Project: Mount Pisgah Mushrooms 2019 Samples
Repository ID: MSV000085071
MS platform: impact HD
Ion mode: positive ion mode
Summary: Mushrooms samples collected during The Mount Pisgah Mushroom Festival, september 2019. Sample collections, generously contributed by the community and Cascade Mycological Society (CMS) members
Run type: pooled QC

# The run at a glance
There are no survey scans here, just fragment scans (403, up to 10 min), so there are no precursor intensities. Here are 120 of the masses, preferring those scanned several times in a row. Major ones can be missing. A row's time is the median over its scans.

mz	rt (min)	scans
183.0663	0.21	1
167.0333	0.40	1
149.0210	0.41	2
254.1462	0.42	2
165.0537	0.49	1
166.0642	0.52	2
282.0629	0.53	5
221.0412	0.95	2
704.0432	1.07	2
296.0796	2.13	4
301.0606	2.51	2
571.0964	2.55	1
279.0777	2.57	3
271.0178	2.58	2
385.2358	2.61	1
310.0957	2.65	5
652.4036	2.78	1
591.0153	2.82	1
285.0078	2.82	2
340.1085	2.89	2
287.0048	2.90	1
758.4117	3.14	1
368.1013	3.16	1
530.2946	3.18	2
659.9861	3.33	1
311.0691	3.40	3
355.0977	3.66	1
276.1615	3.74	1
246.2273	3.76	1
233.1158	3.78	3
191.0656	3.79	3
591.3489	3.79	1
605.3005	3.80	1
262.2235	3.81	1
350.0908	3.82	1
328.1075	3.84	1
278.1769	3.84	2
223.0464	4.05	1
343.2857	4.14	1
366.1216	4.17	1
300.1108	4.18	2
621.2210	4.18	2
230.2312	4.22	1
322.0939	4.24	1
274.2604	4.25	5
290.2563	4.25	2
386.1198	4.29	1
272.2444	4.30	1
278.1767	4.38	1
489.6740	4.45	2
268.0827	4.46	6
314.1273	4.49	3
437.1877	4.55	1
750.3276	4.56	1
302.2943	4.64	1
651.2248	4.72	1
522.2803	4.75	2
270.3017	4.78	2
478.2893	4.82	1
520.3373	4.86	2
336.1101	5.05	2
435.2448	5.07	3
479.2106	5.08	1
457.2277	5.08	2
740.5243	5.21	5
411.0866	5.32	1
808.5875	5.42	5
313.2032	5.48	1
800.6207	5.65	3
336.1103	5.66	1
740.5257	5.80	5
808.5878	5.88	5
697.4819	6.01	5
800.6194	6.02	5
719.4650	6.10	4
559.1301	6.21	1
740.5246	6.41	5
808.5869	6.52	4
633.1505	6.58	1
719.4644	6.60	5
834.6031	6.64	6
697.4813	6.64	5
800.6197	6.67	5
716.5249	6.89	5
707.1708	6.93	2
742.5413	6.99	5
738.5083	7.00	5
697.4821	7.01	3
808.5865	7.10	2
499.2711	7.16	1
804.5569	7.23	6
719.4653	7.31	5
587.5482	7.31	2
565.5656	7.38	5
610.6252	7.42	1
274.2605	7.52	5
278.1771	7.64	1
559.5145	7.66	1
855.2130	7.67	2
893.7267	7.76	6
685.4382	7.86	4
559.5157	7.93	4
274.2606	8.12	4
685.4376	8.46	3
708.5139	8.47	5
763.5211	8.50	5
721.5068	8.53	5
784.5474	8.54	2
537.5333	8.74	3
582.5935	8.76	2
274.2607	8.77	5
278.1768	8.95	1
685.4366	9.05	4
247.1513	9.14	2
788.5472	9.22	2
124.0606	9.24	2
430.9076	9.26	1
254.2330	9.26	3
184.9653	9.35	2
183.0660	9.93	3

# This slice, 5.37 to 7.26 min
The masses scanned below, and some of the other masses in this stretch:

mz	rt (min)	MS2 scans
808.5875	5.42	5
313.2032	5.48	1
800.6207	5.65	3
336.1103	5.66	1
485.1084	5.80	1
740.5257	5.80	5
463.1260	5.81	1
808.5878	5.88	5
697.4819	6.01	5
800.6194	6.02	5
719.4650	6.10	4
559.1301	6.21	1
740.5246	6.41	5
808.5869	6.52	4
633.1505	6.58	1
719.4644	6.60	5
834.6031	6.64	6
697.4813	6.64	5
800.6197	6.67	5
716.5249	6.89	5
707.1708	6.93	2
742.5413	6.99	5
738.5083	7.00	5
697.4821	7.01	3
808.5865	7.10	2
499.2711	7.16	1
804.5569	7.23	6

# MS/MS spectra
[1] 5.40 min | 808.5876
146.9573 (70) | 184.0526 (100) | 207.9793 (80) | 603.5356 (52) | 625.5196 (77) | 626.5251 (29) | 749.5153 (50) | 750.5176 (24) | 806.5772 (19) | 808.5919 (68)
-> Precursor loses C3H9N to 749.5153. No formula scored well. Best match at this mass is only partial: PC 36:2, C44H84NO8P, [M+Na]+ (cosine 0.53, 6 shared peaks).

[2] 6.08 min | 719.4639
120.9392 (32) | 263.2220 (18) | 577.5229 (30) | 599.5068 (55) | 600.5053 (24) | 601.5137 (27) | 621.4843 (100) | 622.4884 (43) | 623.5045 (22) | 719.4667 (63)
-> Ion formula probably C39H69NaO8P+.

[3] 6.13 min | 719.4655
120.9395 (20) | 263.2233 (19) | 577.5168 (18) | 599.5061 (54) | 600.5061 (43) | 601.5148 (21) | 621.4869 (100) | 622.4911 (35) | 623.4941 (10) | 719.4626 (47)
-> Ion formula probably C39H69NaO8P+.
Assigned peaks:
719.4626 C39H69NaO8P+ precursor
621.4869 C39H66NaO4+ (loss of H3PO4)
577.5168 C37H69O4+ (loss of C2NaO4P)

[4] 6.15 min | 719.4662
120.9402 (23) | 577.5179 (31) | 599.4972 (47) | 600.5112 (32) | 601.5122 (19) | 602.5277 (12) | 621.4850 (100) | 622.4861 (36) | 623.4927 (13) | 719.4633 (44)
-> Ion formula probably C39H69NaO8P+.
Assigned peaks:
719.4633 C39H69NaO8P+ precursor
621.4850 C39H66NaO4+ (loss of H3PO4)
577.5179 C37H69O4+ (loss of C2NaO4P)

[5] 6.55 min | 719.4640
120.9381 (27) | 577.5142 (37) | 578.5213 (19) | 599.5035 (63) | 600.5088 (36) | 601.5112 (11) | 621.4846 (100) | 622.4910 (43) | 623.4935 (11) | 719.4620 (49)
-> Ion formula probably C39H69NaO8P+.
Assigned peaks:
719.4620 C39H69NaO8P+ precursor
622.4910 C39H67NaO4+•
621.4846 C39H66NaO4+ (loss of H3PO4)
599.5035 C37H68NaO4+ (loss of C2HO4P)

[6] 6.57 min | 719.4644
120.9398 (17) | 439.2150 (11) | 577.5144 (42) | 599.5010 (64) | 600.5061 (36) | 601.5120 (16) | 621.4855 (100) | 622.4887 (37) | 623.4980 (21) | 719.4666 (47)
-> Ion formula probably C39H69NaO8P+.
Assigned peaks:
719.4666 C39H69NaO8P+ precursor
623.4980 C39H68NaO4+ (loss of HO4P)
621.4855 C39H66NaO4+ (loss of H3PO4)
599.5010 C37H68NaO4+ (loss of C2HO4P)

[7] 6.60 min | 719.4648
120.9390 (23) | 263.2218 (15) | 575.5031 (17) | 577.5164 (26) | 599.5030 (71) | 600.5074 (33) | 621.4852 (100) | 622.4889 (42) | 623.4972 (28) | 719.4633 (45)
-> Ion formula probably C39H69NaO8P+.
Assigned peaks:
719.4633 C39H69NaO8P+ precursor
621.4852 C39H66NaO4+ (loss of H3PO4)
599.5030 C37H68NaO4+ (loss of C2HO4P)
577.5164 C37H69O4+ (loss of C2NaO4P)
263.2218 C14H31O4+

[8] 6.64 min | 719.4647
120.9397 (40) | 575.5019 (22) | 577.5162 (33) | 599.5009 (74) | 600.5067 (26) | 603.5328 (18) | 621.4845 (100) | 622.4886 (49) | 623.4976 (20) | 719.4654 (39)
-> Ion formula probably C39H69NaO8P+.
Assigned peaks:
719.4654 C39H69NaO8P+ precursor
623.4976 C39H68NaO4+ (loss of HO4P)
621.4845 C39H66NaO4+ (loss of H3PO4)
599.5009 C37H68NaO4+ (loss of C2HO4P)
577.5162 C37H69O4+ (loss of C2NaO4P)

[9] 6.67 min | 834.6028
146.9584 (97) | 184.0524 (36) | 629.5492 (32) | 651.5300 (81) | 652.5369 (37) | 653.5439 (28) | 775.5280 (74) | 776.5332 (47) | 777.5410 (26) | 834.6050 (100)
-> Ion formula probably C48H85NO8P+. This spectrum alone may not be enough to confirm it.
Assigned peaks:
834.6050 C48H85NO8P+ precursor
777.5410 C45H78O8P+ (loss of C3H7N)
776.5332 C45H77O8P+•
775.5280 C45H76O8P+ (loss of C3H9N)
629.5492 C41H73O4+

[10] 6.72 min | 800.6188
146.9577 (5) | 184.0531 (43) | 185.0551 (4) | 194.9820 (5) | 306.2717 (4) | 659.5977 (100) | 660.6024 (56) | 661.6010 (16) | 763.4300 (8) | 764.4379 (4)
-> Fragments are those of a phosphatidylethanolamine. Mass fits PE 40:2, C45H86NO8P, as [M+H]+. Sum composition; the individual chains are not resolved.
Assigned peaks:
660.6024 C39H83NO4P+ (loss of C6H4O4)
659.5977 C43H79O4+ (loss of C2H8NO4P)

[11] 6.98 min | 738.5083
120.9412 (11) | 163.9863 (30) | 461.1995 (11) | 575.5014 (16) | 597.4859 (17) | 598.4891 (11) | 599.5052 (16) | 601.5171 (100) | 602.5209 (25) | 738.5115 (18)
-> A weak lead: PE 34:2, C39H74NO8P, [M+Na]+. This ion alone may not settle the call.
Assigned peaks:
738.5115 C39H74NNaO8P+ precursor
601.5171 C37H70NaO4+ (loss of C2H4NO4P)

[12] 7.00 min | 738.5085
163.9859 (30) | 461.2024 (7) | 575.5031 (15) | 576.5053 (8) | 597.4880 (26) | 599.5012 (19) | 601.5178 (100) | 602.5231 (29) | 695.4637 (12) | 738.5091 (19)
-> A weak lead: PE 34:2, C39H74NO8P, [M+Na]+. This ion alone may not settle the call.
Assigned peaks:
738.5091 C39H74NNaO8P+ precursor
695.4637 C37H69NaO8P+ (loss of C2H5N)
601.5178 C37H70NaO4+ (loss of C2H4NO4P)
599.5012 C37H68NaO4+ (loss of C2H6NO4P)

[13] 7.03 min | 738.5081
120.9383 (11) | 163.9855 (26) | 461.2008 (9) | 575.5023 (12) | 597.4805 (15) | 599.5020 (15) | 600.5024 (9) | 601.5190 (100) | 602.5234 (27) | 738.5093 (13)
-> Probably PE 34:2, C39H74NO8P, as [M+Na]+. This ion alone may not settle the call.
Assigned peaks:
738.5093 C39H74NNaO8P+ precursor
599.5020 C37H68NaO4+ (loss of C2H6NO4P)

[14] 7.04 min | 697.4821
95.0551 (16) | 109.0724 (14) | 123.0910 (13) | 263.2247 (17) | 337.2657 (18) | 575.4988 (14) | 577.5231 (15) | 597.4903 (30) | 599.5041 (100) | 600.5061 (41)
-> C39H70O8P+; most likely C39H69O8P as [M+H]+. No structure assigned.

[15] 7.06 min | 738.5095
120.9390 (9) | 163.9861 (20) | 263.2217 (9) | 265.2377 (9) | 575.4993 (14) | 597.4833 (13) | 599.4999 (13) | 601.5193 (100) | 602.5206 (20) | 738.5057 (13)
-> Ion formula probably C39H74NNaO8P+. This ion alone may not settle the call.
Assigned peaks:
738.5057 C39H74NNaO8P+ precursor
599.4999 C37H68NaO4+ (loss of C2H6NO4P)
597.4833 C37H66NaO4+ (loss of C2H8NO4P)
575.4993 C35H68NaO4+ (loss of C4H6NO4P)
263.2217 C14H31O4+

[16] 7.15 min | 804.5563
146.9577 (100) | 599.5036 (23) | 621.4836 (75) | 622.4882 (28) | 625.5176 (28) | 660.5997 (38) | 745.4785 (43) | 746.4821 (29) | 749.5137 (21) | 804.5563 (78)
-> Ion formula probably C44H80NNaO8P+. A better scan would help confirm this.
Assigned peaks:
804.5563 C44H80NNaO8P+ precursor
749.5137 C43H74O8P+
746.4821 C41H72NaO8P+•
745.4785 C41H71NaO8P+ (loss of C3H9N)

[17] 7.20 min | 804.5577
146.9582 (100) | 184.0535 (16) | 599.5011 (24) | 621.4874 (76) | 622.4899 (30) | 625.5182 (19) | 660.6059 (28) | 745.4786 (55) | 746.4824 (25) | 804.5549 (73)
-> Ion formula probably C44H80NNaO8P+. A better scan would help confirm this.
Assigned peaks:
804.5549 C44H80NNaO8P+ precursor
745.4786 C41H71NaO8P+ (loss of C3H9N)
660.6059 C43H80O4+•

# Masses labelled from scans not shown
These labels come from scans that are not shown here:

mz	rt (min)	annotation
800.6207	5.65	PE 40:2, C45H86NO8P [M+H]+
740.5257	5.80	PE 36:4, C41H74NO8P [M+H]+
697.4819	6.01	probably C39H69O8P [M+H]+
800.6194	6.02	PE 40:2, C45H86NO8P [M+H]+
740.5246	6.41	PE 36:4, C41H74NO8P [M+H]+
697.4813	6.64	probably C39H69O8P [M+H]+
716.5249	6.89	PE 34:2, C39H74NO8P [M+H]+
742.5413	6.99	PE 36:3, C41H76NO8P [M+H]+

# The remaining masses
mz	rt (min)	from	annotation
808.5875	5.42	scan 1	unassigned
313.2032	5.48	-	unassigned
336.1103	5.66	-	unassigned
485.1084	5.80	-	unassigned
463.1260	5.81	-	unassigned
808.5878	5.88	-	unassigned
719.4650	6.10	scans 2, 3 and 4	tentatively C39H69NaO8P+
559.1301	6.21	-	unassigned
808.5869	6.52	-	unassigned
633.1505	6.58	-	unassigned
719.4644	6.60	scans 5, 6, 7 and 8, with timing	probably [M+Na]+ of the molecule that gives 697.4813 (C39H69O8P)
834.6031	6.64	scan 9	tentatively C48H85NO8P+
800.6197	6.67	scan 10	PE 40:2, C45H86NO8P [M+H]+
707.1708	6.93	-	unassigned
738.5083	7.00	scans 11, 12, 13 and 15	likely PE 34:2, C39H74NO8P [M+Na]+
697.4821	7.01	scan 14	probably C39H69O8P [M+H]+
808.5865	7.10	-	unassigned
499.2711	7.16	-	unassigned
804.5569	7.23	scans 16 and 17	tentatively C44H80NNaO8P+

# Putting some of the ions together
- At 6.64 min, 2 masses probably come from one molecule, C39H69O8P: 697.4813 [M+H]+ and 719.4644 [M+Na]+.